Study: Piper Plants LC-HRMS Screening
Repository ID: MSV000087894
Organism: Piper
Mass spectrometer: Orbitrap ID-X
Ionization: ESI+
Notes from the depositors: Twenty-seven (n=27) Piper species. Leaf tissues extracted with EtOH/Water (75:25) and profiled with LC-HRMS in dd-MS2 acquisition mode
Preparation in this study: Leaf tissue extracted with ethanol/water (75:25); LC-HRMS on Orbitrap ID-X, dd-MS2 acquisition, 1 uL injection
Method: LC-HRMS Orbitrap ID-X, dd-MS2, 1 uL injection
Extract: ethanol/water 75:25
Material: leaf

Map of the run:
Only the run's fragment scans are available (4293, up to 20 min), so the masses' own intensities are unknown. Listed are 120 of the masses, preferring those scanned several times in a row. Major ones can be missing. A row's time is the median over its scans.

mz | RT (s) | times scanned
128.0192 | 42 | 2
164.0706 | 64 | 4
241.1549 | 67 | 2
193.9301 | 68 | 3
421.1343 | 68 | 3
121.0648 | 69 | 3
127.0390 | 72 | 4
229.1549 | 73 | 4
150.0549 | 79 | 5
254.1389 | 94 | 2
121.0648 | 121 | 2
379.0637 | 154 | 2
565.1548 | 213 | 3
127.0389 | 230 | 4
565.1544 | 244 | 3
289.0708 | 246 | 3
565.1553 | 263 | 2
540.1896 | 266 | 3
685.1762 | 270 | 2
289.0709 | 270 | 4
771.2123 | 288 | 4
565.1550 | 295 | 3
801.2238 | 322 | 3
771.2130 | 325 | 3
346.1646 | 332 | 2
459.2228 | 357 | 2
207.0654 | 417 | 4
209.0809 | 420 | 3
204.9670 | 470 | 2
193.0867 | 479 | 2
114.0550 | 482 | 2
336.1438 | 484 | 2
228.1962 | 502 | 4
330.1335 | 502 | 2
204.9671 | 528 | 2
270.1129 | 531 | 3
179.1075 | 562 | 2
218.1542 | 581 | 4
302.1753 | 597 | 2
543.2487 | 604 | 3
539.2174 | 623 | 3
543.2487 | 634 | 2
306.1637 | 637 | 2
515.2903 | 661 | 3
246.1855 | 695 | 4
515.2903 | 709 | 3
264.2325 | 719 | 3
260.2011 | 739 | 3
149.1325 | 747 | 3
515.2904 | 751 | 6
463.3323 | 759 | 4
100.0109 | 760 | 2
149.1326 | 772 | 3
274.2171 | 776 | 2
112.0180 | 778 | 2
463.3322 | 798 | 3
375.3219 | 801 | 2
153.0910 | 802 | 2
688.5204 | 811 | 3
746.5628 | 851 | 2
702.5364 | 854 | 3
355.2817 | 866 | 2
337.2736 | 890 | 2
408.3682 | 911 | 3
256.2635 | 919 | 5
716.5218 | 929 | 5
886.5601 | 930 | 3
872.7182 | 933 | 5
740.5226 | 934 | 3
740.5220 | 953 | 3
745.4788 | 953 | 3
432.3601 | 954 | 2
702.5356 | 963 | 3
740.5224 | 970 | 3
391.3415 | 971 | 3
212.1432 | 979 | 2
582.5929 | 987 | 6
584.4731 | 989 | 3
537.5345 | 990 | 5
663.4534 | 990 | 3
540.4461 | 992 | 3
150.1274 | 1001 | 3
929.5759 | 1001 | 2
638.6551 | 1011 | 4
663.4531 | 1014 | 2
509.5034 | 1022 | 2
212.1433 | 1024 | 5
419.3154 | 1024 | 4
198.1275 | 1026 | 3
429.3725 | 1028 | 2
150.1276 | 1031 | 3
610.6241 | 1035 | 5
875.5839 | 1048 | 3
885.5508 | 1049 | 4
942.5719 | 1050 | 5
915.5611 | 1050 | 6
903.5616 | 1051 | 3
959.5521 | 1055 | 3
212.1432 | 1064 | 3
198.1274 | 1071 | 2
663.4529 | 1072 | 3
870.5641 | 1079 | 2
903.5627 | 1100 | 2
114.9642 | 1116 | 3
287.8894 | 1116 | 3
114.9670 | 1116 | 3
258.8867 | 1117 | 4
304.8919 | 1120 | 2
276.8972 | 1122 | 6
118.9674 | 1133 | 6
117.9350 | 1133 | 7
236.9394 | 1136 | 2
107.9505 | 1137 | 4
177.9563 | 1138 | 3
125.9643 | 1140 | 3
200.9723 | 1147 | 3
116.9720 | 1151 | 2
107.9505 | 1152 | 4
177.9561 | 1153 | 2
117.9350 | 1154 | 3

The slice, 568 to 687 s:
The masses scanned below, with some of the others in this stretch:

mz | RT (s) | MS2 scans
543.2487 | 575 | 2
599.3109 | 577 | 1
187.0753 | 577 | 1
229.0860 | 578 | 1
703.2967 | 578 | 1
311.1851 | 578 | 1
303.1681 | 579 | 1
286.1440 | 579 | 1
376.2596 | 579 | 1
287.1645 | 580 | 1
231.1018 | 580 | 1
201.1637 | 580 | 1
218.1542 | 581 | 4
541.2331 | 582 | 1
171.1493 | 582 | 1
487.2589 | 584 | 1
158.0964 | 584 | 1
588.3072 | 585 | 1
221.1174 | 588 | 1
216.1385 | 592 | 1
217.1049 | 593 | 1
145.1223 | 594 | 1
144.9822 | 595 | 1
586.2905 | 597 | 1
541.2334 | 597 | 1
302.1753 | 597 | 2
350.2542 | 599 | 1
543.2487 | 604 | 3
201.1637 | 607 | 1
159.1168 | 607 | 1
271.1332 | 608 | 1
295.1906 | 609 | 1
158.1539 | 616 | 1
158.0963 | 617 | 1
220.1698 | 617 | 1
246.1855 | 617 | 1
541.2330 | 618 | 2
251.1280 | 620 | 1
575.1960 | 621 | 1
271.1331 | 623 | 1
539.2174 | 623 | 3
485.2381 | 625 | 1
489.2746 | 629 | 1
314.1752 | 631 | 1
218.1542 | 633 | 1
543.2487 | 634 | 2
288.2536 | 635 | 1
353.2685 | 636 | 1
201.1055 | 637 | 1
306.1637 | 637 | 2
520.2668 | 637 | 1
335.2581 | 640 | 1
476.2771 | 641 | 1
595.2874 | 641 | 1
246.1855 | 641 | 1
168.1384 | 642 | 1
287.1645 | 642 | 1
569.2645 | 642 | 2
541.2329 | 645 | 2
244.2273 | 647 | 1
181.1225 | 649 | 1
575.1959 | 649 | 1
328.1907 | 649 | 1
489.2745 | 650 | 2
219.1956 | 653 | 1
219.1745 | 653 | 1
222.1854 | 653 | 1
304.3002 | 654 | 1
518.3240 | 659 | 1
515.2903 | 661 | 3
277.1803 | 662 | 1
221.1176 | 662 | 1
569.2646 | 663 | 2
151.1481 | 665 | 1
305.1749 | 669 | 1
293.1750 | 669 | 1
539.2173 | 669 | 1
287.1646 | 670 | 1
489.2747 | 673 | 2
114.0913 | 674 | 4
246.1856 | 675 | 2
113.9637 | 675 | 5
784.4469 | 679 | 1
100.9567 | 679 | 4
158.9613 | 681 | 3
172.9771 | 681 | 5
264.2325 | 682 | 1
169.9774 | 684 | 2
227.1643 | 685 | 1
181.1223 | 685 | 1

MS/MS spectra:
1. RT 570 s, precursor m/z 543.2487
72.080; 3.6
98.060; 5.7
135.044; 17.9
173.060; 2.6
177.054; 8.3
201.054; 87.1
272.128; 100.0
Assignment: Composition C32H35N2O6+; not identified further. Likely class: Benzodioxoles.
Peak formulas, by exact mass:
- 98.060 = C5H8NO+
- 135.044 = C8H7O2+
- 177.054 = C10H9O3+
- 201.054 = C12H9O3+
- 272.128 = C16H18NO3+

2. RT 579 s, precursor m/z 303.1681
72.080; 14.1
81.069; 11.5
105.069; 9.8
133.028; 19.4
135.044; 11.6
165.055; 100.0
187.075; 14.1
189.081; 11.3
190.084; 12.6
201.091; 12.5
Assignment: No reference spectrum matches. Ranked ion formulas (unconfirmed): C10H28N2O6P+ 0.20. Fragments with one fitting formula: 105.069 C8H9+, 81.069 C6H9+, 72.080 C4H10N+.

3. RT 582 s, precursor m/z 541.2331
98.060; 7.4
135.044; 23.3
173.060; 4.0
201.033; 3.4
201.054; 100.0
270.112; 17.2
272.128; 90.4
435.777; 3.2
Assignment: C32H33N2O6+; most likely C32H32N2O6 as [M+H]+. No structure assigned. Likely class: Benzodioxoles.
Peak formulas, by exact mass:
- 98.060 = C5H8NO+
- 135.044 = C8H7O2+
- 201.054 = C12H9O3+
- 270.112 = C16H16NO3+
- 272.128 = C16H18NO3+

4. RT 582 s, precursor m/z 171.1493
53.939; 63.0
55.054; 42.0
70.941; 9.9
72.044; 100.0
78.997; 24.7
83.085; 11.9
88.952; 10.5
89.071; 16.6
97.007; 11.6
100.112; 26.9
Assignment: C9H19N2O+; most likely C9H18N2O as [M+H]+. No structure assigned.
Chance of each structure for C9H18N2O [M+H]+:
- 3-Cyclohexyl-1,1-dimethylurea, CN(C)C(=O)NC1CCCCC1: 0.20
- not listed: 0.80
Peak formulas, by exact mass:
- 55.054 = C4H7+
- 72.044 = C3H6NO+
- 83.085 = C6H11+
- 89.071 = C3H9N2O+
- 100.112 = C6H14N+

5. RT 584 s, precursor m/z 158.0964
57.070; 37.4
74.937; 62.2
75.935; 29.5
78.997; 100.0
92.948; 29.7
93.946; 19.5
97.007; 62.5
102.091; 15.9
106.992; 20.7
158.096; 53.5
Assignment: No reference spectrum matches. No formula scored well.

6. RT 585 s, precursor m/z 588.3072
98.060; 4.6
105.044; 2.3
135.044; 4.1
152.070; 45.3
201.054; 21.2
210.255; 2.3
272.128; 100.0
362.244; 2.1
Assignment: Best ion formula, uncertain: C34H42N3O6+.
Peak formulas, by exact mass:
- 98.060 = C5H8NO+
- 135.044 = C8H7O2+
- 152.070 = C8H10NO2+
- 201.054 = C12H9O3+
- 272.128 = C16H18NO3+

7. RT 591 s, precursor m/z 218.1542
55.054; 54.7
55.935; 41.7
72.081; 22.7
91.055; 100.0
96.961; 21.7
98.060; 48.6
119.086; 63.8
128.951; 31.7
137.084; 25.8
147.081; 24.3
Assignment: Composition C14H20NO+; not identified further. This ion alone may not settle the call.
Peak formulas, by exact mass:
- 55.054 = C4H7+
- 72.081 = C4H10N+
- 91.055 = C7H7+
- 98.060 = C5H8NO+
- 119.086 = C9H11+
- 147.081 = C10H11O+

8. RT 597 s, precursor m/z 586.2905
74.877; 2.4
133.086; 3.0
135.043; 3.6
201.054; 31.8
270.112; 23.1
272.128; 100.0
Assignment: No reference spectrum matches. Ranked ion formulas (unconfirmed): C30H46NNaO7P+ 0.25.

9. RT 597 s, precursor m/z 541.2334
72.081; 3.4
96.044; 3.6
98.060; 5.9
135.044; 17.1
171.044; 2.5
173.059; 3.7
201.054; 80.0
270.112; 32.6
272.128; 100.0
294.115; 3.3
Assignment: Composition C32H33N2O6+; not identified further. Likely class: Benzodioxoles.
Peak formulas, by exact mass:
- 98.060 = C5H8NO+
- 135.044 = C8H7O2+
- 201.054 = C12H9O3+
- 270.112 = C16H16NO3+
- 272.128 = C16H18NO3+

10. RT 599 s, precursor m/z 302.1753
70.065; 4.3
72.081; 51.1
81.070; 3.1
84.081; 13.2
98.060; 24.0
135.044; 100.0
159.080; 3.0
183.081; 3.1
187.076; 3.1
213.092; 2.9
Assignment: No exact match. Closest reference: piperettine, O=C(CCCCC=Cc1ccc2c(c1)OCO2)N1CCCCC1 ([M+H]+ 316.1907), shifted by -14.0157 (-CH2). Ion C18H24NO3+, neutral C18H23NO3. Most simply one CH2 fewer (demethylated form or lower homolog), position undetermined.
Peak formulas, by exact mass:
- 70.065 = C4H8N+
- 72.081 = C4H10N+
- 81.070 = C6H9+
- 84.081 = C5H10N+
- 98.060 = C5H8NO+
- 135.044 = C8H7O2+
- 159.080 = C11H11O+
- 187.076 = C12H11O2+

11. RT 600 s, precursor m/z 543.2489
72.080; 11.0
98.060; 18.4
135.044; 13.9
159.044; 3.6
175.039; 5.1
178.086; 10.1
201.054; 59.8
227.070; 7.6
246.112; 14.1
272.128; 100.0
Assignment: Composition C32H35N2O6+; not identified further. Likely class: Benzodioxoles.
Peak formulas, by exact mass:
- 72.080 = C4H10N+
- 98.060 = C5H8NO+
- 135.044 = C8H7O2+
- 175.039 = C10H7O3+
- 178.086 = C10H12NO2+
- 201.054 = C12H9O3+
- 227.070 = C14H11O3+
- 246.112 = C14H16NO3+
- 272.128 = C16H18NO3+

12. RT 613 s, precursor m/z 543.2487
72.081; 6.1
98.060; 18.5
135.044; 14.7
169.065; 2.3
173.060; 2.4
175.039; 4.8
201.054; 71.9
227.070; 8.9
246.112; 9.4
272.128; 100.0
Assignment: Composition C32H35N2O6+; not identified further. Likely class: Benzodioxoles.
Peak formulas, by exact mass:
- 72.081 = C4H10N+
- 98.060 = C5H8NO+
- 135.044 = C8H7O2+
- 175.039 = C10H7O3+
- 201.054 = C12H9O3+
- 227.070 = C14H11O3+
- 246.112 = C14H16NO3+
- 272.128 = C16H18NO3+

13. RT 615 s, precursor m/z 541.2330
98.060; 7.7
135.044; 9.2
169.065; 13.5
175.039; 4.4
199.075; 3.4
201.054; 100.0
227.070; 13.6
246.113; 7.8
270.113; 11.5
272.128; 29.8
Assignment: Composition C32H33N2O6+; not identified further. Likely class: Benzodioxoles.
Peak formulas, by exact mass:
- 98.060 = C5H8NO+
- 135.044 = C8H7O2+
- 169.065 = C12H9O+
- 175.039 = C10H7O3+
- 201.054 = C12H9O3+
- 227.070 = C14H11O3+
- 246.113 = C14H16NO3+
- 270.113 = C16H16NO3+
- 272.128 = C16H18NO3+

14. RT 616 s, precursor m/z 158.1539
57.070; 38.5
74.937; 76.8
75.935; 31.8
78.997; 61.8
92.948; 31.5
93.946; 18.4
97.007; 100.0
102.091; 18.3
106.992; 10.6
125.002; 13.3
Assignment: Best ion formula, uncertain: C9H20NO+. Much of the strong signal is not assigned to this ion.

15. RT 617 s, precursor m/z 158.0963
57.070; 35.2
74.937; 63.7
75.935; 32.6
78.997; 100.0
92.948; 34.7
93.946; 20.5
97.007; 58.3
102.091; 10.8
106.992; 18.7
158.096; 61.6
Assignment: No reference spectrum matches. No formula scored well.

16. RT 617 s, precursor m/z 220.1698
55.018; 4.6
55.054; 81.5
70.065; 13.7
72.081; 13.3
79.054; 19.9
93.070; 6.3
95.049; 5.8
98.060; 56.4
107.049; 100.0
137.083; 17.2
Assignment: Composition C14H22NO+; not identified further. Likely class: Pyrrolidines.
Peak formulas, by exact mass:
- 55.018 = C3H3O+
- 55.054 = C4H7+
- 70.065 = C4H8N+
- 72.081 = C4H10N+
- 79.054 = C6H7+
- 93.070 = C7H9+
- 95.049 = C6H7O+
- 98.060 = C5H8NO+
- 107.049 = C7H7O+
- 137.083 = C8H11NO+•

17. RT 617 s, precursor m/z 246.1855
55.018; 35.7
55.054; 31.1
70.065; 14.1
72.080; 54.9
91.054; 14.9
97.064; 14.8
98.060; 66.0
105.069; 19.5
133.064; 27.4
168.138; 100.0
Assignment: Composition C16H24NO+; not identified further.
Peak formulas, by exact mass:
- 55.018 = C3H3O+
- 55.054 = C4H7+
- 70.065 = C4H8N+
- 72.080 = C4H10N+
- 91.054 = C7H7+
- 97.064 = C6H9O+
- 98.060 = C5H8NO+
- 105.069 = C8H9+
- 133.064 = C9H9O+
- 168.138 = C10H18NO+

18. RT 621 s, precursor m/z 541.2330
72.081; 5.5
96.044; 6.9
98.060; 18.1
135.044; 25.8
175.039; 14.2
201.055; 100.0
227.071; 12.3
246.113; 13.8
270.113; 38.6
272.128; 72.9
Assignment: Composition C32H33N2O6+; not identified further. Likely class: Benzodioxoles.
Peak formulas, by exact mass:
- 72.081 = C4H10N+
- 96.044 = C5H6NO+
- 98.060 = C5H8NO+
- 135.044 = C8H7O2+
- 175.039 = C10H7O3+
- 201.055 = C12H9O3+
- 227.071 = C14H11O3+
- 246.113 = C14H16NO3+
- 270.113 = C16H16NO3+
- 272.128 = C16H18NO3+

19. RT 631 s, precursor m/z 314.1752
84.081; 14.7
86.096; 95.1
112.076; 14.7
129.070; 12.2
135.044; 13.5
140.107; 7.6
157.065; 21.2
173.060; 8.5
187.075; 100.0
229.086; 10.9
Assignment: Composition C19H24NO3+; not identified further. Likely class: Benzodioxoles.
Peak formulas, by exact mass:
- 84.081 = C5H10N+
- 86.096 = C5H12N+
- 112.076 = C6H10NO+
- 129.070 = C10H9+
- 135.044 = C8H7O2+
- 140.107 = C8H14NO+
- 157.065 = C11H9O+
- 173.060 = C11H9O2+
- 187.075 = C12H11O2+
- 229.086 = C14H13O3+

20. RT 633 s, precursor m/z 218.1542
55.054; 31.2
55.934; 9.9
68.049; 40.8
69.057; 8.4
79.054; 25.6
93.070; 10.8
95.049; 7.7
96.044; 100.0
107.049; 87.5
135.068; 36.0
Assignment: Composition C14H20NO+; not identified further.
Peak formulas, by exact mass:
- 55.054 = C4H7+
- 68.049 = C4H6N+
- 79.054 = C6H7+
- 93.070 = C7H9+
- 95.049 = C6H7O+
- 96.044 = C5H6NO+
- 107.049 = C7H7O+
- 135.068 = C8H9NO+•

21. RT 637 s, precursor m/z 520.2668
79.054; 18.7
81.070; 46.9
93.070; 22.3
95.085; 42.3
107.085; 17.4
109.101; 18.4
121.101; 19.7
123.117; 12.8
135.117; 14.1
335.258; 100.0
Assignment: Composition C24H43NO9P+; not identified further. Likely class: Glycerophospholipids.
Peak formulas, by exact mass:
- 79.054 = C6H7+
- 81.070 = C6H9+
- 93.070 = C7H9+
- 95.085 = C7H11+
- 107.085 = C8H11+
- 109.101 = C8H13+
- 121.101 = C9H13+
- 123.117 = C9H15+
- 135.117 = C10H15+
- 335.258 = C21H35O3+

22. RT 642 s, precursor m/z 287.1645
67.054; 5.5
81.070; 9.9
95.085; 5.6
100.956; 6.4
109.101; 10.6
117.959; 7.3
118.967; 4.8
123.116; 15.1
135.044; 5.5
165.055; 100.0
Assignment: Composition C18H23O3+; not identified further.
Peak formulas, by exact mass:
- 67.054 = C5H7+
- 81.070 = C6H9+
- 95.085 = C7H11+
- 109.101 = C8H13+
- 123.116 = C9H15+
- 135.044 = C8H7O2+
- 165.055 = C9H9O3+

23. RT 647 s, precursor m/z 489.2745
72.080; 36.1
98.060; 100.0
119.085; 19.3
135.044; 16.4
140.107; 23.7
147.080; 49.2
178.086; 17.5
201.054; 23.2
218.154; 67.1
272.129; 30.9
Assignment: C30H37N2O4+; most likely C30H36N2O4 as [M+H]+. No structure assigned. Likely class: Benzodioxoles.
Peak formulas, by exact mass:
- 72.080 = C4H10N+
- 98.060 = C5H8NO+
- 119.085 = C9H11+
- 135.044 = C8H7O2+
- 140.107 = C8H14NO+
- 147.080 = C10H11O+
- 178.086 = C10H12NO2+
- 201.054 = C12H9O3+
- 218.154 = C14H20NO+
- 272.129 = C16H18NO3+

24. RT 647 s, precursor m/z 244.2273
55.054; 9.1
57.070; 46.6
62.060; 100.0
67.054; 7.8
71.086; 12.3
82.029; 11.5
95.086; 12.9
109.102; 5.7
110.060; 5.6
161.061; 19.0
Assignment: N-acylethanolamine; NAE 12:0; C14H29NO2; [M+H]+.
Peak formulas, by exact mass:
- 55.054 = C4H7+
- 57.070 = C4H9+
- 62.060 = C2H8NO+
- 67.054 = C5H7+
- 71.086 = C5H11+
- 95.086 = C7H11+
- 109.102 = C8H13+

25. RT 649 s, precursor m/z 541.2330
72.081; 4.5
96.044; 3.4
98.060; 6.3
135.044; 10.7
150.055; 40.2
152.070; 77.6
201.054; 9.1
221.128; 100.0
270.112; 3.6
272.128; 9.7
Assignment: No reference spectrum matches. Ranked ion formulas (unconfirmed): C32H33N2O6+ 0.40. Fragments with one fitting formula: 152.070 C8H10NO2+, 98.060 C5H8NO+.

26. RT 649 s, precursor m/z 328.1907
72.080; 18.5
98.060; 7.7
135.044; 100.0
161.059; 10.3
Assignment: Composition C20H26NO3+; not identified further. Likely class: Benzodioxoles.
Peak formulas, by exact mass:
- 72.080 = C4H10N+
- 98.060 = C5H8NO+
- 135.044 = C8H7O2+
- 161.059 = C10H9O2+

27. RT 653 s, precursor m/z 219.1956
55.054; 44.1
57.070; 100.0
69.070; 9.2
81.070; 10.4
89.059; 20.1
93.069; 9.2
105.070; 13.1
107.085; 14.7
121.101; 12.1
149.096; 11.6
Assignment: C12H27O3+; most likely C12H26O3 as [M+H]+. No structure assigned. Likely class: Organooxygen compounds.
Chance of each structure for C12H26O3 [M+H]+:
- 1-[2-(2-butoxyethoxy)ethoxy]butane, CCCCOCCOCCOCCCC: 0.15
- 2-(2-octoxyethoxy)ethanol, CCCCCCCCOCCOCCO: 0.03
- not listed: 0.82
Peak formulas, by exact mass:
- 55.054 = C4H7+
- 57.070 = C4H9+
- 69.070 = C5H9+
- 81.070 = C6H9+
- 93.069 = C7H9+
- 107.085 = C8H11+
- 121.101 = C9H13+

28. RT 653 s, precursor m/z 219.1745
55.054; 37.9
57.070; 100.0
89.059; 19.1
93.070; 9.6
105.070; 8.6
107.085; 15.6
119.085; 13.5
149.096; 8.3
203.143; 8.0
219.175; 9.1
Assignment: Composition C15H23O+; not identified further.
Chance of each structure for C15H24O2 [M+H-H2O]+:
- 2,6-di-tert-butyl-4-methoxyphenol, COc1cc(C(C)(C)C)c(O)c(C(C)(C)C)c1: 0.34
- 3,5-Di-tert-butyl-4-hydroxybenzyl alcohol, CC(C)(C)c1cc(CO)cc(C(C)(C)C)c1O: 0.12
- BHT-OH, CC1(O)C=C(C(C)(C)C)C(=O)C(C(C)(C)C)=C1: 0.11
- 2,4-ditert-butyl-6-(hydroxymethyl)phenol, CC(C)(C)c1cc(CO)c(O)c(C(C)(C)C)c1: 0.04
- not listed: 0.39
Peak formulas, by exact mass:
- 55.054 = C4H7+
- 57.070 = C4H9+
- 93.070 = C7H9+
- 105.070 = C8H9+
- 107.085 = C8H11+
- 119.085 = C9H11+
- 149.096 = C10H13O+
- 203.143 = C14H19O+
- 219.175 = precursor

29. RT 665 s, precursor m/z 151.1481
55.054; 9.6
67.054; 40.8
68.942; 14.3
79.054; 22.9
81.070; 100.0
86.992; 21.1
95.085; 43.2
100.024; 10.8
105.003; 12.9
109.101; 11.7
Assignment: Composition C11H19+; not identified further.
Peak formulas, by exact mass:
- 55.054 = C4H7+
- 67.054 = C5H7+
- 79.054 = C6H7+
- 81.070 = C6H9+
- 95.085 = C7H11+
- 109.101 = C8H13+

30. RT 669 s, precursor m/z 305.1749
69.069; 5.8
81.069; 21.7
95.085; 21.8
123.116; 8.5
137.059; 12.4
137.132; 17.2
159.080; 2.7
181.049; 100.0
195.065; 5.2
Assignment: Composition C18H25O4+; not identified further.
Peak formulas, by exact mass:
- 69.069 = C5H9+
- 81.069 = C6H9+
- 95.085 = C7H11+
- 123.116 = C9H15+
- 137.059 = C8H9O2+
- 137.132 = C10H17+
- 181.049 = C9H9O4+
- 195.065 = C10H11O4+

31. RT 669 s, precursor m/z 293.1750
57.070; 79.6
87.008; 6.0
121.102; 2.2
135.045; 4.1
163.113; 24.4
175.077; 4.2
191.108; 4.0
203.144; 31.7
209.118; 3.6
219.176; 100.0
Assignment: Best ion formula, uncertain: C17H25O4+. The call may need more than this one scan.

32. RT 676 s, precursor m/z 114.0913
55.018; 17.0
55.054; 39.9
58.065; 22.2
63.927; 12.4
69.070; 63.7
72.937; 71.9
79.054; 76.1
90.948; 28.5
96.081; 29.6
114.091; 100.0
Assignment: C6H12NO+; most likely C6H11NO as [M+H]+. No structure assigned.
Chance of each structure:
- Caprolactam, OC1=NCCCCC1 as [M+H]+: 0.12
- Aminocaproic acid, NCCCCCC(=O)O as [M+H-H2O]+: 0.04
- Leucine, CC(C)CC(N)C(=O)O as [M+H-H2O]+: 0.04
- 3-iminohexan-2-one, CCCC(=N)C(C)=O as [M+H]+: 0.03
- not listed: 0.77
Peak formulas, by exact mass:
- 55.018 = C3H3O+
- 55.054 = C4H7+
- 58.065 = C3H8N+
- 69.070 = C5H9+
- 79.054 = C6H7+
- 96.081 = C6H10N+
- 114.091 = precursor

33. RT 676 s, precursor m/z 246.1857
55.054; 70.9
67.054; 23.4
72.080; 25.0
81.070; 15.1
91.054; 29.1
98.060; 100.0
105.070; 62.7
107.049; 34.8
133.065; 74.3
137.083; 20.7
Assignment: Tentatively the lipid FA 12:4 amide of pyrrolidine (C16H23NO, [M+H]+).
Peak formulas, by exact mass:
- 55.054 = C4H7+
- 67.054 = C5H7+
- 72.080 = C4H10N+
- 81.070 = C6H9+
- 91.054 = C7H7+
- 98.060 = C5H8NO+
- 105.070 = C8H9+
- 107.049 = C7H7O+
- 133.065 = C9H9O+
- 137.083 = C8H11NO+•

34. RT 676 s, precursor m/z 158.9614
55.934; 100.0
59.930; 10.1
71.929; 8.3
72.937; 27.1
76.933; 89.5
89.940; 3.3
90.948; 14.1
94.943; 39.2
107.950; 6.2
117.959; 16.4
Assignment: Reads as salt cluster ion.

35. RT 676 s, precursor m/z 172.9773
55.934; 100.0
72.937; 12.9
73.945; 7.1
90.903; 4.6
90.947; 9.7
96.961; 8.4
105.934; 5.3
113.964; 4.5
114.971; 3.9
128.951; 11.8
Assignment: Reads as inorganic or metal-containing ion.

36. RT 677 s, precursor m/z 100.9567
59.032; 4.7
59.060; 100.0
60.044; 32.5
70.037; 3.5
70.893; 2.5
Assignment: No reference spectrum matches. No formula scored well.

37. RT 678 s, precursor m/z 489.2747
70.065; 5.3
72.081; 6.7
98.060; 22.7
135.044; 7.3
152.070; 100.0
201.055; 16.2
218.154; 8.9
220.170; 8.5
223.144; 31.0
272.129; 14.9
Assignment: Best ion formula, uncertain: C30H37N2O4+. Likely class: Benzodioxoles. A better scan would help confirm this.
Peak formulas, by exact mass:
- 70.065 = C4H8N+
- 72.081 = C4H10N+
- 98.060 = C5H8NO+
- 135.044 = C8H7O2+
- 152.070 = C8H10NO2+
- 201.055 = C12H9O3+
- 218.154 = C14H20NO+
- 223.144 = C12H19N2O2+

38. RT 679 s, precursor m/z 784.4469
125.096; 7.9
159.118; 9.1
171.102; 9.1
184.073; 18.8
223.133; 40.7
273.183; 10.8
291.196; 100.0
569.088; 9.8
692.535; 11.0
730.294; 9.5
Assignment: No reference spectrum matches. No formula scored well. Fragments with one fitting formula: 171.102 C9H15O3+, 125.096 C8H13O+.

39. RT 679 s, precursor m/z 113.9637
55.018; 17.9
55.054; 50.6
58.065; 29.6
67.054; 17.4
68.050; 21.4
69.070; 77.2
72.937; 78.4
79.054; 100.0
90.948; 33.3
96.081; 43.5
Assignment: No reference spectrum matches. No formula scored well.

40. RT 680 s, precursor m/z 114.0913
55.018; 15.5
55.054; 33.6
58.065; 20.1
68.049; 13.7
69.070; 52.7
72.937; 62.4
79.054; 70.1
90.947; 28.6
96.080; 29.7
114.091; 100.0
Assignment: C6H12NO+; most likely C6H11NO as [M+H]+. No structure assigned.
Chance of each structure:
- Caprolactam, OC1=NCCCCC1 as [M+H]+: 0.12
- Aminocaproic acid, NCCCCCC(=O)O as [M+H-H2O]+: 0.04
- Leucine, CC(C)CC(N)C(=O)O as [M+H-H2O]+: 0.04
- 3-iminohexan-2-one, CCCC(=N)C(C)=O as [M+H]+: 0.03
- not listed: 0.77
Peak formulas, by exact mass:
- 55.018 = C3H3O+
- 55.054 = C4H7+
- 58.065 = C3H8N+
- 68.049 = C4H6N+
- 69.070 = C5H9+
- 79.054 = C6H7+
- 96.080 = C6H10N+
- 114.091 = precursor

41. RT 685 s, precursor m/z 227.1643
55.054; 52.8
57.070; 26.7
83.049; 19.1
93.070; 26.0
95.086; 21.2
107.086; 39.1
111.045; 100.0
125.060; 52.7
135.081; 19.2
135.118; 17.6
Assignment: C13H23O3+; most likely C13H22O3 as [M+H]+. No structure assigned.
Peak formulas, by exact mass:
- 55.054 = C4H7+
- 57.070 = C4H9+
- 83.049 = C5H7O+
- 93.070 = C7H9+
- 95.086 = C7H11+
- 107.086 = C8H11+
- 111.045 = C6H7O2+
- 125.060 = C7H9O2+

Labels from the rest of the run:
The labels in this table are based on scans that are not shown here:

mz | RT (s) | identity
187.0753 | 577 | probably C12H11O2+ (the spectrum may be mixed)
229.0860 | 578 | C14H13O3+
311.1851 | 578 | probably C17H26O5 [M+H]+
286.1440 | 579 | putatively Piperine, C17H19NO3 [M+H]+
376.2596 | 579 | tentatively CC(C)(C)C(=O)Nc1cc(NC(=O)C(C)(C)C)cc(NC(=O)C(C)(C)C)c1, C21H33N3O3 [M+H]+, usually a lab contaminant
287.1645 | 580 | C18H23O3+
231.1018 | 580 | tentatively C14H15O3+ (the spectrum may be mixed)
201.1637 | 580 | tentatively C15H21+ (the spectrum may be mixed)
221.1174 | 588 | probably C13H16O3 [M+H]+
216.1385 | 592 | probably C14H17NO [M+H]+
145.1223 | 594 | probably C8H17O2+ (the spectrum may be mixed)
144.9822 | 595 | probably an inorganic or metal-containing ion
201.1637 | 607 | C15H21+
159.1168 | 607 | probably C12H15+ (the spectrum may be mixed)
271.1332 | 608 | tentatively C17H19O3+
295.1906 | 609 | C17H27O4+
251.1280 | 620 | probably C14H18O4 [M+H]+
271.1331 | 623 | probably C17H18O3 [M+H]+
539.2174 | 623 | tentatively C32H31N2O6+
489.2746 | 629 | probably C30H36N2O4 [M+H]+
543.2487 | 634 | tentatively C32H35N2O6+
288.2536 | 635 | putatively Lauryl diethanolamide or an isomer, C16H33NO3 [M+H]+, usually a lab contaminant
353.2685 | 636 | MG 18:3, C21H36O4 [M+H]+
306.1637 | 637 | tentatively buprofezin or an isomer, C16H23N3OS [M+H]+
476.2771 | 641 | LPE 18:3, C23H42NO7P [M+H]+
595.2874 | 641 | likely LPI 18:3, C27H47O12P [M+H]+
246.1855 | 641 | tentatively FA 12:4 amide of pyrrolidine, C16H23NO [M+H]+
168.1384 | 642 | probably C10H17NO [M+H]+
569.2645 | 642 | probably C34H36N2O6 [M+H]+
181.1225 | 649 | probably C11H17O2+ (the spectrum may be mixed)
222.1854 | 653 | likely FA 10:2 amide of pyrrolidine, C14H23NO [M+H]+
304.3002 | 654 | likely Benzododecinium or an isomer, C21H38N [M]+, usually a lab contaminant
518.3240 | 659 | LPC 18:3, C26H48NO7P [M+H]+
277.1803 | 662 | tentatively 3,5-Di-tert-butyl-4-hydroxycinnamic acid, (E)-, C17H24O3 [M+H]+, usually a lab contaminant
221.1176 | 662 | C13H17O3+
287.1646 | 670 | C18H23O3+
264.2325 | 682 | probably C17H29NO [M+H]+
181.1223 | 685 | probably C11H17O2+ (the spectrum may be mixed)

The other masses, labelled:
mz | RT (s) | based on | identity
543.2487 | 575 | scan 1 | C32H35N2O6+
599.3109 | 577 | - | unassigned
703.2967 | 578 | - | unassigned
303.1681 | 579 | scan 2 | unassigned
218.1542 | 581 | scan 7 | probably C14H20NO+
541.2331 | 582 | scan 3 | probably C32H32N2O6 [M+H]+
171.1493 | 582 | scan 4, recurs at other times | probably C9H18N2O [M+H]+ (perhaps background, or a peak's tail)
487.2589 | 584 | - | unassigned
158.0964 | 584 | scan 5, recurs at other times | unassigned (perhaps background, or a peak's tail)
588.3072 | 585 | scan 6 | tentatively C34H42N3O6+
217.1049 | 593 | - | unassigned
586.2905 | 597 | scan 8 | unassigned
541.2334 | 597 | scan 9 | C32H33N2O6+
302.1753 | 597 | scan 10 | probably C18H23NO3 [M+H]+
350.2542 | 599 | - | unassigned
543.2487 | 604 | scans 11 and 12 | C32H35N2O6+
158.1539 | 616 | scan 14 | tentatively C9H20NO+ (the spectrum may be mixed)
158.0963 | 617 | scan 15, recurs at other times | unassigned (perhaps background, or a peak's tail)
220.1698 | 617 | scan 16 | C14H22NO+
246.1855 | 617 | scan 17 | C16H24NO+
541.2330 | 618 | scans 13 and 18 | C32H33N2O6+
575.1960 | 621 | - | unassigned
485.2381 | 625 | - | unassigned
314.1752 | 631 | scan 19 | C19H24NO3+
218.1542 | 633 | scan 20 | C14H20NO+
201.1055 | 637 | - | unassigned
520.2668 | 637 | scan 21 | C24H43NO9P+
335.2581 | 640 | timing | probably [M+H-H2O]+ of the molecule that gives 353.2685 (MG 18:3)
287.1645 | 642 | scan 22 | C18H23O3+
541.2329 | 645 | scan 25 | unassigned
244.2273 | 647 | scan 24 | NAE 12:0, C14H29NO2 [M+H]+
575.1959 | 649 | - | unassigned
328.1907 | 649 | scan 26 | C20H26NO3+
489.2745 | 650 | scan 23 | probably C30H36N2O4 [M+H]+
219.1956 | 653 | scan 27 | probably C12H26O3 [M+H]+
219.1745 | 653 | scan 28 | C15H23O+
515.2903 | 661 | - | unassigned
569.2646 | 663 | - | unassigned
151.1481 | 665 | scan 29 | C11H19+
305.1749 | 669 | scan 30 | C18H25O4+
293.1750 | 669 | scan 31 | tentatively C17H25O4+
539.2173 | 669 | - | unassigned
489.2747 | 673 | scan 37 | tentatively C30H37N2O4+
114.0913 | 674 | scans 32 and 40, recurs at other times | probably C6H11NO [M+H]+ (perhaps background, or a peak's tail)
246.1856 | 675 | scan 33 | tentatively FA 12:4 amide of pyrrolidine, C16H23NO [M+H]+
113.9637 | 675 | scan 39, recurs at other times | unassigned (perhaps background, or a peak's tail)
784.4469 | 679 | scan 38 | unassigned
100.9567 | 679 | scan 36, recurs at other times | unassigned (perhaps background, or a peak's tail)
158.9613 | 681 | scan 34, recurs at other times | probably a salt cluster ion (perhaps background, or a peak's tail)
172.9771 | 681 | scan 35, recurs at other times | probably an inorganic or metal-containing ion (perhaps background, or a peak's tail)
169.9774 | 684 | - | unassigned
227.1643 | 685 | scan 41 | probably C13H22O3 [M+H]+

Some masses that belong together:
- At 636 s, 2 masses probably come from one molecule, MG 18:3 (C21H36O4): 353.2685 [M+H]+ and 335.2581 [M+H-H2O]+.